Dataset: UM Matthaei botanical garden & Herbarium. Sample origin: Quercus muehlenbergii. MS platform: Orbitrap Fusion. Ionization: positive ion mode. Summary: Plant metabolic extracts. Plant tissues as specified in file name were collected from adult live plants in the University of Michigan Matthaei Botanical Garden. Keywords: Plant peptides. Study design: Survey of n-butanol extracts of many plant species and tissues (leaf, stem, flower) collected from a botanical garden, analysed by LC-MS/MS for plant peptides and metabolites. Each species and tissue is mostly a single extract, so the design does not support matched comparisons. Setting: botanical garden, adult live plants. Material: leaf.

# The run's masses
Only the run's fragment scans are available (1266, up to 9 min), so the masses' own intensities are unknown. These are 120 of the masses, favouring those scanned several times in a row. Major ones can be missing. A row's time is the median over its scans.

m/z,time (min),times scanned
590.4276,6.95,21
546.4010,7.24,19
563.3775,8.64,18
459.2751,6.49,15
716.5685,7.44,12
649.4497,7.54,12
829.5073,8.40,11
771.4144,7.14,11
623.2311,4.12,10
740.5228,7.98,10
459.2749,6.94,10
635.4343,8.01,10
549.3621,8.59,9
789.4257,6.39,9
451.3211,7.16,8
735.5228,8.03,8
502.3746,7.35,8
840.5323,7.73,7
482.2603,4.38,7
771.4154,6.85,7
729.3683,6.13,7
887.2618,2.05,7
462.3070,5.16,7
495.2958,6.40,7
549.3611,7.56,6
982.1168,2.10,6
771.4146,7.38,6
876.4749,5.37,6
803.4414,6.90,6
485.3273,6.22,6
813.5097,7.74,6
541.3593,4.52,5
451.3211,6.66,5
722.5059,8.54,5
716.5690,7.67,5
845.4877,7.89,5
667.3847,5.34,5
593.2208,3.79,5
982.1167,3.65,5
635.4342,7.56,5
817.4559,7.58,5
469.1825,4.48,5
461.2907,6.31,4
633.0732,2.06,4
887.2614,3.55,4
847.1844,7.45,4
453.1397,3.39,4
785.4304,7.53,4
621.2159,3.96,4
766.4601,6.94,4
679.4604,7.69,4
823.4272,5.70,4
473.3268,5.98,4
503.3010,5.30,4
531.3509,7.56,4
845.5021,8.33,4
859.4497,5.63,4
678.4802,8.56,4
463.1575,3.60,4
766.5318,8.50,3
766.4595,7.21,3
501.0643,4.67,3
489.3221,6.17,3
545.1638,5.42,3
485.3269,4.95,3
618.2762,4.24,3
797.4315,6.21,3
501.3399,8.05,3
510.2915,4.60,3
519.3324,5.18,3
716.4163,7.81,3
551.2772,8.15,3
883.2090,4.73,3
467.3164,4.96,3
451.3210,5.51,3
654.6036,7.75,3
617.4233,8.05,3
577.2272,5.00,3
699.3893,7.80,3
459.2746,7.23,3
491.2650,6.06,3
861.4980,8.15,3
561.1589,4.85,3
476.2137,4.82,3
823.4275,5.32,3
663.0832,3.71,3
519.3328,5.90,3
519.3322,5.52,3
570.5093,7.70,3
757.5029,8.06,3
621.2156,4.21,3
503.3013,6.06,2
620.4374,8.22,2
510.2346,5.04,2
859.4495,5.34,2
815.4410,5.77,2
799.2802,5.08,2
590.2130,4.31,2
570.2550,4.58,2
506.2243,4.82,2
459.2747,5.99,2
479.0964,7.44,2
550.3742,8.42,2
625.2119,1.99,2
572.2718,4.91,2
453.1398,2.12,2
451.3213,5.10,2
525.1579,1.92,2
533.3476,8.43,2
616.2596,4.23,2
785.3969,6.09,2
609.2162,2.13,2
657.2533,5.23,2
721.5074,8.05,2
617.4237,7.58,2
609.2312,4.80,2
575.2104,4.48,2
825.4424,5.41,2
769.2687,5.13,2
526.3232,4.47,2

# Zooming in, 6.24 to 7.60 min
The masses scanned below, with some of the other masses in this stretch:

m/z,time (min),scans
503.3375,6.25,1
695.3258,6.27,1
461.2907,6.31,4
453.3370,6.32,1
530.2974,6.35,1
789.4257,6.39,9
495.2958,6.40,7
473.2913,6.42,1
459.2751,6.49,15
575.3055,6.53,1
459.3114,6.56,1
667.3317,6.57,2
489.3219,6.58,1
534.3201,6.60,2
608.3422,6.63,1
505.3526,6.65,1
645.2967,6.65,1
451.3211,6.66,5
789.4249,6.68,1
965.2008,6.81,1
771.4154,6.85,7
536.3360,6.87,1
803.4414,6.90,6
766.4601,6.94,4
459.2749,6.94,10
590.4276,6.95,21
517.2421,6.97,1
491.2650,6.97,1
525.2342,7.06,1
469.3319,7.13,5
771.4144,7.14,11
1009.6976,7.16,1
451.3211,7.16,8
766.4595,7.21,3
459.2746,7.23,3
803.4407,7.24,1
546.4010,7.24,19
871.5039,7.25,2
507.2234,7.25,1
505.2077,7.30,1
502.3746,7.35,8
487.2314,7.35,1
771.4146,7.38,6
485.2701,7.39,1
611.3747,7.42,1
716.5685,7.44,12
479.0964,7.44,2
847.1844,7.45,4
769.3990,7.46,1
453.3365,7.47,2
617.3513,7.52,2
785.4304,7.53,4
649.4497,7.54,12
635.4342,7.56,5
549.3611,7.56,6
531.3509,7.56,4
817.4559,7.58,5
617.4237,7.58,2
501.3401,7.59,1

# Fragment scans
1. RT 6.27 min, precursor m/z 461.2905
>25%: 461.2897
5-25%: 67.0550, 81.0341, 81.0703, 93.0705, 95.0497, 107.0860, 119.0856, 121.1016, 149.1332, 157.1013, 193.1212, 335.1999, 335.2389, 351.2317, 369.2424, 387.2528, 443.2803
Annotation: Best ion formula, uncertain: C27H41O6+.
Fragment ions:
- 67.0550 C5H7+
- 81.0341 C5H5O+
- 81.0703 C6H9+
- 93.0705 C7H9+
- 95.0497 C6H7O+
- 107.0860 C8H11+
- 119.0856 C9H11+
- 121.1016 C9H13+
- 149.1332 C11H17+
- 157.1013 C12H13+
- 335.2389 C24H31O+
- 351.2317 C24H31O2+
- 369.2424 C24H33O3+
- 387.2528 C24H35O4+
- 443.2803 C27H39O5+
- 461.2897 precursor

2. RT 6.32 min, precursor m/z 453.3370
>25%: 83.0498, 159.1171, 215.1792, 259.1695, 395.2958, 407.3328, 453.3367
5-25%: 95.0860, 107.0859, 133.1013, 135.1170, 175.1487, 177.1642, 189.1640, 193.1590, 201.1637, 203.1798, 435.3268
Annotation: Ion formula C30H45O3+; adduct and structure open.
Fragment ions:
- 83.0498 C5H7O+
- 95.0860 C7H11+
- 107.0859 C8H11+
- 133.1013 C10H13+
- 135.1170 C10H15+
- 159.1171 C12H15+
- 175.1487 C13H19+
- 177.1642 C13H21+
- 189.1640 C14H21+
- 193.1590 C13H21O+
- 201.1637 C15H21+
- 203.1798 C15H23+
- 215.1792 C16H23+
- 259.1695 C17H23O2+
- 395.2958 C27H39O2+
- 407.3328 C29H43O+
- 435.3268 C30H43O2+
- 453.3367 precursor

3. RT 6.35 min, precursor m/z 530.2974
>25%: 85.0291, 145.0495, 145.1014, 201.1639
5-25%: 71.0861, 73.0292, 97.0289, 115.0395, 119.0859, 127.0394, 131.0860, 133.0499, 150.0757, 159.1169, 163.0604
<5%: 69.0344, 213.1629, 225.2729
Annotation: Ion C26H44NO10+, likely [M+NH4]+ of C26H40O10; structure open.
Fragment ions:
- 69.0344 C4H5O+
- 71.0861 C5H11+
- 73.0292 C3H5O2+
- 85.0291 C4H5O2+
- 97.0289 C5H5O2+
- 115.0395 C5H7O3+
- 119.0859 C9H11+
- 127.0394 C6H7O3+
- 131.0860 C10H11+
- 133.0499 C5H9O4+
- 145.0495 C6H9O4+
- 145.1014 C11H13+
- 150.0757 C5H12NO4+
- 159.1169 C12H15+
- 163.0604 C6H11O5+
- 201.1639 C15H21+

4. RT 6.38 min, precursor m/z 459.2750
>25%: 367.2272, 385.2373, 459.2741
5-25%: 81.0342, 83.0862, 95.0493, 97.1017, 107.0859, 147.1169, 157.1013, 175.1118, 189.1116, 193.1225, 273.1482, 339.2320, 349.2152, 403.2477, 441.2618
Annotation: Ion formula C27H39O6+; adduct and structure open.
Fragment ions:
- 81.0342 C5H5O+
- 83.0862 C6H11+
- 95.0493 C6H7O+
- 97.1017 C7H13+
- 107.0859 C8H11+
- 147.1169 C11H15+
- 157.1013 C12H13+
- 175.1118 C12H15O+
- 189.1116 C9H17O4+
- 193.1225 C12H17O2+
- 273.1482 C17H21O3+
- 339.2320 C23H31O2+
- 349.2152 C24H29O2+
- 367.2272 C24H31O3+
- 385.2373 C24H33O4+
- 403.2477 C24H35O5+
- 459.2741 precursor

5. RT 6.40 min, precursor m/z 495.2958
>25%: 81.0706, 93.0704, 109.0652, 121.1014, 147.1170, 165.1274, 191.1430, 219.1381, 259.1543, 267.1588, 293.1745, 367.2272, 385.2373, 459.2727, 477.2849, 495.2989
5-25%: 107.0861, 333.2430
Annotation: Ion formula C27H43O8+; adduct and structure open.
Fragment ions:
- 81.0706 C6H9+
- 93.0704 C7H9+
- 107.0861 C8H11+
- 109.0652 C7H9O+
- 121.1014 C9H13+
- 147.1170 C11H15+
- 165.1274 C11H17O+
- 191.1430 C13H19O+
- 219.1381 C14H19O2+
- 259.1543 C13H23O5+
- 267.1588 C15H23O4+
- 293.1745 C17H25O4+
- 333.2430 C21H33O3+
- 367.2272 C24H31O3+
- 385.2373 C24H33O4+
- 459.2727 C27H39O6+
- 477.2849 C27H41O7+
- 495.2989 precursor

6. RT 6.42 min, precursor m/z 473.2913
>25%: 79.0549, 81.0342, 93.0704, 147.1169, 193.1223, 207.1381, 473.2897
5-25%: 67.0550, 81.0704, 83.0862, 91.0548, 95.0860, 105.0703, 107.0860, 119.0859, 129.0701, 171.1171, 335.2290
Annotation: Ion formula C28H41O6+; adduct and structure open.
Fragment ions:
- 67.0550 C5H7+
- 79.0549 C6H7+
- 81.0342 C5H5O+
- 81.0704 C6H9+
- 83.0862 C6H11+
- 91.0548 C7H7+
- 93.0704 C7H9+
- 95.0860 C7H11+
- 105.0703 C8H9+
- 107.0860 C8H11+
- 119.0859 C9H11+
- 129.0701 C10H9+
- 147.1169 C11H15+
- 171.1171 C13H15+
- 193.1223 C12H17O2+
- 207.1381 C13H19O2+
- 473.2897 precursor

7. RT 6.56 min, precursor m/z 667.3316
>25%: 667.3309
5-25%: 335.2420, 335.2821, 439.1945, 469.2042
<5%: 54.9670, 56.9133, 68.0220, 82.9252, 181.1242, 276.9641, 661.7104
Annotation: Best ion formula, uncertain: C32H52NaO13+. A better scan would help confirm this.

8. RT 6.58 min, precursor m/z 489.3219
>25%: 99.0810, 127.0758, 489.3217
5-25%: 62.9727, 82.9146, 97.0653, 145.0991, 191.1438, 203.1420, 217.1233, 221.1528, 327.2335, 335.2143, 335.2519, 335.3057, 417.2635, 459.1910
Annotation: Ion C29H45O6+, likely [M+H]+ of C29H44O6; structure open. A better scan would help confirm this.
Fragment ions:
- 97.0653 C6H9O+
- 99.0810 C6H11O+
- 127.0758 C7H11O2+
- 191.1438 C13H19O+
- 217.1233 C14H17O2+
- 221.1528 C14H21O2+
- 327.2335 C22H31O2+
- 417.2635 C25H37O5+
- 489.3217 precursor

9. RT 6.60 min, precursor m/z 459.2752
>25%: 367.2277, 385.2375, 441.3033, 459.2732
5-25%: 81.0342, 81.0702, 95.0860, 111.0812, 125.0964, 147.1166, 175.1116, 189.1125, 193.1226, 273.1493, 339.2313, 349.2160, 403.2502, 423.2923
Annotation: Ion formula C27H39O6+; adduct and structure open. A better scan would help confirm this.
Fragment ions:
- 81.0342 C5H5O+
- 81.0702 C6H9+
- 95.0860 C7H11+
- 111.0812 C7H11O+
- 125.0964 C8H13O+
- 147.1166 C11H15+
- 175.1116 C12H15O+
- 189.1125 C9H17O4+
- 193.1226 C12H17O2+
- 273.1493 C17H21O3+
- 339.2313 C23H31O2+
- 349.2160 C24H29O2+
- 367.2277 C24H31O3+
- 385.2375 C24H33O4+
- 403.2502 C24H35O5+
- 459.2732 precursor

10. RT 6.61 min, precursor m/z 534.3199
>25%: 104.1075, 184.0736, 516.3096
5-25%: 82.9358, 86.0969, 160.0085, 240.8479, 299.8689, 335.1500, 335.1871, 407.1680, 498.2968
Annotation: Likely the lipid PC 18:2 (C26H48NO8P, [M+H]+).
Fragment ions:
- 86.0969 C5H12N+
- 104.1075 C5H14NO+
- 184.0736 C5H15NO4P+
- 498.2968 C26H45NO6P+
- 516.3096 C26H47NO7P+

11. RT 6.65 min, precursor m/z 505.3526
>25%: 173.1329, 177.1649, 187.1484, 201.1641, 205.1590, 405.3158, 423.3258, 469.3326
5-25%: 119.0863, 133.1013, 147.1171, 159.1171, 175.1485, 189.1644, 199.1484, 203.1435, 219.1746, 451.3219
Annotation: Ion C30H49O6+, likely [M+H]+ of C30H48O6; structure open. Likely class: Prenol lipids.
Fragment ions:
- 119.0863 C9H11+
- 133.1013 C10H13+
- 147.1171 C11H15+
- 159.1171 C12H15+
- 173.1329 C13H17+
- 175.1485 C13H19+
- 177.1649 C13H21+
- 187.1484 C14H19+
- 189.1644 C14H21+
- 199.1484 C15H19+
- 201.1641 C15H21+
- 203.1435 C14H19O+
- 205.1590 C14H21O+
- 219.1746 C15H23O+
- 405.3158 C29H41O+
- 423.3258 C29H43O2+
- 451.3219 C30H43O3+
- 469.3326 C30H45O4+
Chance of each structure for C30H48O6 [M+H]+:
- Myrianthic acid, CC1CCC2(C(=O)O)CCC3(C)C(=CCC4C5(C)CC(O)C(O)C(C)(CO)C5CCC43C)C2C1(C)O: 15%
- Arjungenin, CC1(C)CCC2(C(=O)O)CCC3(C)C(=CCC4C5(C)CC(O)C(O)C(C)(CO)C5CCC43C)C2C1O: 10%
- 1,2,3,19-Tetrahydroxyurs-12-en-28-oic acid, CC1CCC2(C(=O)O)CCC3(C)C(=CCC4C5(C)C(O)C(O)C(O)C(C)(C)C5CCC43C)C2C1(C)O: 4%
- none of these: 71%

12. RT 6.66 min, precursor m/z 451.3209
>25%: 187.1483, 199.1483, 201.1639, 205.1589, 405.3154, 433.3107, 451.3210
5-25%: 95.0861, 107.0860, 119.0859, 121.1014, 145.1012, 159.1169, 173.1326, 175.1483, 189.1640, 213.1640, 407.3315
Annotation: Ion formula C30H43O3+; adduct and structure open. Likely class: Prenol lipids.
Fragment ions:
- 95.0861 C7H11+
- 107.0860 C8H11+
- 119.0859 C9H11+
- 121.1014 C9H13+
- 145.1012 C11H13+
- 159.1169 C12H15+
- 173.1326 C13H17+
- 175.1483 C13H19+
- 187.1483 C14H19+
- 189.1640 C14H21+
- 199.1483 C15H19+
- 201.1639 C15H21+
- 205.1589 C14H21O+
- 213.1640 C16H21+
- 405.3154 C29H41O+
- 407.3315 C29H43O+
- 433.3107 C30H41O2+
- 451.3210 precursor

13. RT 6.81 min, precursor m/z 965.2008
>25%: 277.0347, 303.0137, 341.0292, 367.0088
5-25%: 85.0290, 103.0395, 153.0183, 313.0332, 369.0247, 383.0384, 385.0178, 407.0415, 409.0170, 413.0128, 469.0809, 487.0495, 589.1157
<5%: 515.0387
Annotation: Fragments with one fitting formula: 103.0395 C4H7O3+, 85.0290 C4H5O2+.

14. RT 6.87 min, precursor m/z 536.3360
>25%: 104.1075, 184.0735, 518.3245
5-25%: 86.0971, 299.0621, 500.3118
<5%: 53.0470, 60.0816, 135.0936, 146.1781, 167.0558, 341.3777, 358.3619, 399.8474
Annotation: Tentatively the lipid LPC 18:2;O (C26H50NO8P, [M+H]+).
Fragment ions:
- 86.0971 C5H12N+
- 104.1075 C5H14NO+
- 184.0735 C5H15NO4P+
- 500.3118 C26H47NO6P+
- 518.3245 C26H49NO7P+

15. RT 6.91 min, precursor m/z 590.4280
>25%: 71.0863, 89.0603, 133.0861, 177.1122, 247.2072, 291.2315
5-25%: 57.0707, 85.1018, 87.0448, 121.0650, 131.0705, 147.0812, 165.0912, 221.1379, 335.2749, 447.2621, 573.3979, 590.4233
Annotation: [M+NH4]+ of C31H56O9; a weak lead is CCCCCCCCCc1ccc(OCCOCCOCCOCCOCCOCCOCCOCCO)cc1 or something close to it.
Fragment ions:
- 57.0707 C4H9+
- 71.0863 C5H11+
- 85.1018 C6H13+
- 87.0448 C4H7O2+
- 121.0650 C8H9O+
- 131.0705 C6H11O3+
- 147.0812 C10H11O+
- 165.0912 C10H13O2+
- 247.2072 C17H27O+
- 291.2315 C19H31O2+
- 573.3979 C31H57O9+
- 590.4233 precursor
Chance of each structure for C31H56O9 [M+NH4]+:
- CCCCCCCCCc1ccc(OCCOCCOCCOCCOCCOCCOCCOCCO)cc1: 42%
- CCCCCCC(C)(C)c1ccc(OCCOCCOCCOCCOCCOCCOCCOCCO)cc1: 7%
- CCC(C)CCC(CC)c1ccc(OCCOCCOCCOCCOCCOCCOCCOCCO)cc1: 3%
- none of these: 48%

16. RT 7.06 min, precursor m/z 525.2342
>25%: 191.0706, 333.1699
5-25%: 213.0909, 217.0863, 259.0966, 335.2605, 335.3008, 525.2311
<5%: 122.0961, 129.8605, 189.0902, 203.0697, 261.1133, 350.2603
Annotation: Best ion formula, uncertain: C26H37O11+.
Fragment ions:
- 191.0706 C11H11O3+
- 203.0697 C12H11O3+
- 213.0909 C14H13O2+
- 217.0863 C13H13O3+
- 259.0966 C15H15O4+
- 261.1133 C15H17O4+
- 333.1699 C19H25O5+
- 525.2311 precursor

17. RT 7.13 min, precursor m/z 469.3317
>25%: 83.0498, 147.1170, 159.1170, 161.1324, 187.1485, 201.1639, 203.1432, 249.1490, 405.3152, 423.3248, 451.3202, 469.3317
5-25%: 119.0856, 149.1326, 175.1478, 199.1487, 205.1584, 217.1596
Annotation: Ion formula C30H45O4+; adduct and structure open. Likely class: Prenol lipids.
Fragment ions:
- 83.0498 C5H7O+
- 119.0856 C9H11+
- 147.1170 C11H15+
- 149.1326 C11H17+
- 159.1170 C12H15+
- 161.1324 C12H17+
- 175.1478 C13H19+
- 187.1485 C14H19+
- 199.1487 C15H19+
- 201.1639 C15H21+
- 203.1432 C14H19O+
- 205.1584 C14H21O+
- 217.1596 C15H21O+
- 249.1490 C15H21O3+
- 405.3152 C29H41O+
- 423.3248 C29H43O2+
- 451.3202 C30H43O3+
- 469.3317 precursor

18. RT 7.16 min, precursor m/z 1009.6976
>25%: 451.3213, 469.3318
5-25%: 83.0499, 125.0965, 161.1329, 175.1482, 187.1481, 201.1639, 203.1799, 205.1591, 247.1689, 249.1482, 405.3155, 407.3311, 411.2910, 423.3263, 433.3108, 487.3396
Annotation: Fragments with one fitting formula: 161.1329 C12H17+, 125.0965 C8H13O+, 83.0499 C5H7O+.

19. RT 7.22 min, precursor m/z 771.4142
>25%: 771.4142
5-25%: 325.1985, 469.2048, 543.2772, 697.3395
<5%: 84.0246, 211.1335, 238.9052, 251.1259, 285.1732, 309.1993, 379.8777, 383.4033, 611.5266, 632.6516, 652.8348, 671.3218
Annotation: Ion C37H64NaO15+, likely [M+Na]+ of C37H64O15; structure open.
Fragment ions:
- 211.1335 C12H19O3+
- 251.1259 C12H20NaO4+
- 325.1985 C16H30NaO5+
- 469.2048 C21H34NaO10+
- 543.2772 C25H44NaO11+
- 697.3395 C33H54NaO14+
- 771.4142 precursor

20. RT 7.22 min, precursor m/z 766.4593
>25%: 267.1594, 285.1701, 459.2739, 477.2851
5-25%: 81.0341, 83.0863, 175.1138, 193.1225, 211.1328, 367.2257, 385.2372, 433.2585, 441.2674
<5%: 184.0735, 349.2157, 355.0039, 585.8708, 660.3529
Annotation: Appears at about the same time as scan 19, and the two masses fit one molecule, C37H64O15, as [M+Na]+ there and [M+NH4]+ here. The ion is then C37H68NO15+.
Fragment ions:
- 81.0341 C5H5O+
- 83.0863 C6H11+
- 193.1225 C12H17O2+
- 211.1328 C12H19O3+
- 267.1594 C15H23O4+
- 285.1701 C15H25O5+
- 349.2157 C24H29O2+
- 367.2257 C24H31O3+
- 385.2372 C24H33O4+

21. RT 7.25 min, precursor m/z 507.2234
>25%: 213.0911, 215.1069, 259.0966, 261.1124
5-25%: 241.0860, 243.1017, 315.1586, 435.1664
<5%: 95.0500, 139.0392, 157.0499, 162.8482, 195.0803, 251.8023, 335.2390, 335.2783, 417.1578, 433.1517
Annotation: Formula candidates: C26H35O10+, score 0.77. The first would be C26H34O10 as [M+H]+. Under C26H35O10+: assigned ions: 435.1664 C22H27O9+, 315.1586 C19H23O4+, 261.1124 C15H17O4+, 259.0966 C15H15O4+, 243.1017 C15H15O3+, 241.0860 C15H13O3+, 215.1069 C14H15O2+, 213.0911 C14H13O2+.

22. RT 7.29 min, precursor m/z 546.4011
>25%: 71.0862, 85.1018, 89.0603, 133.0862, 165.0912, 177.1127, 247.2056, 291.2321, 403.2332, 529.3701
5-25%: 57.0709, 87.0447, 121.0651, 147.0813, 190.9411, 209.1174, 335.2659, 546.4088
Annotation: [M+NH4]+ of C29H52O8; a weak lead is CCCCCCCCCc1ccc(OCCOCCOCCOCCOCCOCCOCCO)cc1 or something close to it. Likely class: Benzene and substituted derivatives.
Fragment ions:
- 57.0709 C4H9+
- 71.0862 C5H11+
- 85.1018 C6H13+
- 87.0447 C4H7O2+
- 121.0651 C8H9O+
- 147.0813 C10H11O+
- 165.0912 C10H13O2+
- 209.1174 C12H17O3+
- 247.2056 C17H27O+
- 291.2321 C19H31O2+
- 403.2332 C20H35O8+
Chance of each structure for C29H52O8 [M+NH4]+:
- CCCCCCCCCc1ccc(OCCOCCOCCOCCOCCOCCOCCO)cc1: 22%
- CCCCCCC(C)(C)c1ccc(OCCOCCOCCOCCOCCOCCOCCO)cc1: 18%
- none of these: 60%

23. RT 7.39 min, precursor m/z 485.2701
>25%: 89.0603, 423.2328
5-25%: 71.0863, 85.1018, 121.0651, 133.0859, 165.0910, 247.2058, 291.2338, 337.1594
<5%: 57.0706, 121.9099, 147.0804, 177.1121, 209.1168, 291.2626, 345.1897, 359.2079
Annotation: Formula candidates: C20H41N2O11+, score 0.41. Fragments with one fitting formula: 121.0651 C8H9O+, 89.0603 C4H9O2+, 85.1018 C6H13+, 71.0863 C5H11+.

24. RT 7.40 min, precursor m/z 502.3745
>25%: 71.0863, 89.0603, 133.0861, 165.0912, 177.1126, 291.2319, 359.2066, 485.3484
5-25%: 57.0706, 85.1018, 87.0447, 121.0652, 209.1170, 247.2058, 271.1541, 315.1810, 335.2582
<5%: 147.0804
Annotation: Ion C27H52NO7+, likely [M+NH4]+ of C27H48O7; structure open. Likely class: Benzene and substituted derivatives.
Fragment ions:
- 57.0706 C4H9+
- 71.0863 C5H11+
- 85.1018 C6H13+
- 87.0447 C4H7O2+
- 121.0652 C8H9O+
- 147.0804 C10H11O+
- 165.0912 C10H13O2+
- 209.1170 C12H17O3+
- 247.2058 C17H27O+
- 271.1541 C14H23O5+
- 315.1810 C16H27O6+
- 359.2066 C18H31O7+
- 485.3484 C27H49O7+
Chance of each structure for C27H48O7 [M+NH4]+:
- CCCCCCC(C)(C)c1ccc(OCCOCCOCCOCCOCCOCCO)cc1: 21%
- CCCCCCCCCc1ccc(OCCOCCOCCOCCOCCOCCO)cc1: 14%
- none of these: 65%

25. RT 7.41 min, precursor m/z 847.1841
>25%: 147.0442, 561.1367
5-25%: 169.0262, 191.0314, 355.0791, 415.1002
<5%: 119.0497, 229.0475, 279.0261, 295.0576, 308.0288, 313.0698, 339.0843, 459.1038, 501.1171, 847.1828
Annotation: [M+Na]+ of C43H36O17; a weak lead is CC(=O)OC1C(COC(=O)C=Cc2ccc(O)cc2)OC(Oc2c(-c3ccc(O)cc3)oc3cc(O)cc(O)c3c2=O)C(OC(=O)C=Cc2ccc(O)cc2)C1OC(C)=O or something close to it. Likely class: Flavonoids.
Fragment ions:
- 147.0442 C9H7O2+
- 169.0262 C9H6NaO2+
- 191.0314 C8H8NaO4+
- 355.0791 C17H16NaO7+
- 415.1002 C19H20NaO9+
- 847.1828 precursor
Chance of each structure for C43H36O17 [M+Na]+:
- CC(=O)OC1C(COC(=O)C=Cc2ccc(O)cc2)OC(Oc2c(-c3ccc(O)cc3)oc3cc(O)cc(O)c3c2=O)C(OC(=O)C=Cc2ccc(O)cc2)C1OC(C)=O: 31%
- CC(=O)OC1C(Oc2c(-c3ccc(O)cc3)oc3cc(O)cc(O)c3c2=O)OC(COC(=O)C=Cc2ccc(O)cc2)C(OC(=O)C=Cc2ccc(O)cc2)C1OC(C)=O: 25%
- CC(=O)OCC1OC(Oc2c(-c3ccc(O)cc3)oc3cc(O)cc(O)c3c2=O)C(OC(=O)C=Cc2ccc(O)cc2)C(OC(C)=O)C1OC(=O)C=Cc1ccc(O)cc1: 10%
- none of these: 34%

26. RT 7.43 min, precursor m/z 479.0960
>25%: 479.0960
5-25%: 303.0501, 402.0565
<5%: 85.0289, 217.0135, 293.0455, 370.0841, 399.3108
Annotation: Best ion formula, uncertain: C23H20NaO10+. This ion alone may not settle the call.
Fragment ions:
- 85.0289 C4H5O2+
- 293.0455 C17H9O5+
- 303.0501 C15H11O7+
- 402.0565 C17H15NaO10+•
- 479.0960 precursor

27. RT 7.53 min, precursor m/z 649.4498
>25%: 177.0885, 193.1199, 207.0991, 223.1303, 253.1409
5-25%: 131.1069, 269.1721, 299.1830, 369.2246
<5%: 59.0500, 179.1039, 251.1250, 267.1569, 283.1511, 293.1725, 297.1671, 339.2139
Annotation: Best ion formula, uncertain: C32H66NaO11+. This ion alone may not settle the call.
Fragment ions:
- 131.1069 C7H15O2+
- 269.1721 C13H26NaO4+
- 299.1830 C14H28NaO5+

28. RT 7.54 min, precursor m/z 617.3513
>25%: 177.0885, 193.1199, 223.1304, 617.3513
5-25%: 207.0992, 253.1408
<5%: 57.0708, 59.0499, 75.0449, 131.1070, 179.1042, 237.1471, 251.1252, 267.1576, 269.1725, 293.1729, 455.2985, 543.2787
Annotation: Fragments with one fitting formula: 131.1070 C7H15O2+, 59.0499 C3H7O+.

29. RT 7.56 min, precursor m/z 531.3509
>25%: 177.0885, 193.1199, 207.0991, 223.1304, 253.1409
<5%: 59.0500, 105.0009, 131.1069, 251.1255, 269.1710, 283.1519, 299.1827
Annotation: Formula candidates: C26H52NaO9+, score 0.48.

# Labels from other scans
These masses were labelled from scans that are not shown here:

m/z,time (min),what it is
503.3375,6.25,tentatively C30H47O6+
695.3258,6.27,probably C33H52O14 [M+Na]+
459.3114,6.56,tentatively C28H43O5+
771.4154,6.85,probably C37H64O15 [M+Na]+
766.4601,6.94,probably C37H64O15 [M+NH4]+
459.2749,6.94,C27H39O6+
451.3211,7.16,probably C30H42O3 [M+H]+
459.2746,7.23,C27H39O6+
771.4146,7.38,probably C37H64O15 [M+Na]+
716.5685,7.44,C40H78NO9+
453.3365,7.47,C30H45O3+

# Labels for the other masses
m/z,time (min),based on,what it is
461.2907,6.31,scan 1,tentatively C27H41O6+
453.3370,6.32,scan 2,C30H45O3+
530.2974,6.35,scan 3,probably C26H40O10 [M+NH4]+
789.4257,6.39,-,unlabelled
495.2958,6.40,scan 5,C27H43O8+
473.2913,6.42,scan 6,C28H41O6+
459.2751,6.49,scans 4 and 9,C27H39O6+
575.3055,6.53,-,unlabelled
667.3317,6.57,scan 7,tentatively C32H52NaO13+
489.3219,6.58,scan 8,probably C29H44O6 [M+H]+
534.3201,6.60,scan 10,"likely PC 18:2, C26H48NO8P [M+H]+"
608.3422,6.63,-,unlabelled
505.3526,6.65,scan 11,probably C30H48O6 [M+H]+
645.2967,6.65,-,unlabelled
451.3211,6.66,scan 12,C30H43O3+
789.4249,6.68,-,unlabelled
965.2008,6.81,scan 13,unlabelled
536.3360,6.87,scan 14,"tentatively LPC 18:2;O, C26H50NO8P [M+H]+"
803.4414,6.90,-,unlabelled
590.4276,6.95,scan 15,"tentatively CCCCCCCCCc1ccc(OCCOCCOCCOCCOCCOCCOCCOCCO)cc1 or an isomer, C31H56O9 [M+NH4]+, usually a lab contaminant"
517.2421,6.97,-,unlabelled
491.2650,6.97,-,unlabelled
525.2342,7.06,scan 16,tentatively C26H37O11+
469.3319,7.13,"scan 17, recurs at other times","C30H45O4+ (perhaps background, or a peak's tail)"
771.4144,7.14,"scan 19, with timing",probably [M+Na]+ of the molecule that gives 766.4595 (C37H64O15)
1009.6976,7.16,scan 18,unlabelled
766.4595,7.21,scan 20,probably C37H64O15 [M+NH4]+
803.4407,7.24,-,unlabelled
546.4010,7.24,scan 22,"tentatively CCCCCCCCCc1ccc(OCCOCCOCCOCCOCCOCCOCCO)cc1 or an isomer, C29H52O8 [M+NH4]+, usually a lab contaminant"
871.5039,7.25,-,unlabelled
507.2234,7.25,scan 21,unlabelled
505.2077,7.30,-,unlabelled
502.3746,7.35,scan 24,probably C27H48O7 [M+NH4]+
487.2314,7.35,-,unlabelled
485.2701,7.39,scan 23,unlabelled
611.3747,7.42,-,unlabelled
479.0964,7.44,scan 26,tentatively C23H20NaO10+
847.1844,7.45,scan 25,"tentatively CC(=O)OC1C(COC(=O)C=Cc2ccc(O)cc2)OC(Oc2c(-c3ccc(O)cc3)oc3cc(O)cc(O)c3c2=O)C(OC(=O)C=Cc2ccc(O)cc2)C1OC(C)=O or an isomer, C43H36O17 [M+Na]+"
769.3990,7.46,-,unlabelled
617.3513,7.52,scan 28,unlabelled
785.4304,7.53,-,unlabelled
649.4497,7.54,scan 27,tentatively C32H66NaO11+
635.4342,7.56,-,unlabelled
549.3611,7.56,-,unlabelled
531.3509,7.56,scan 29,unlabelled
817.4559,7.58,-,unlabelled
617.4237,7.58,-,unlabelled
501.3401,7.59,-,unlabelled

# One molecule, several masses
- At 7.21 min, 2 masses probably come from one molecule, C37H64O15: 766.4595 [M+NH4]+ and 771.4144 [M+Na]+.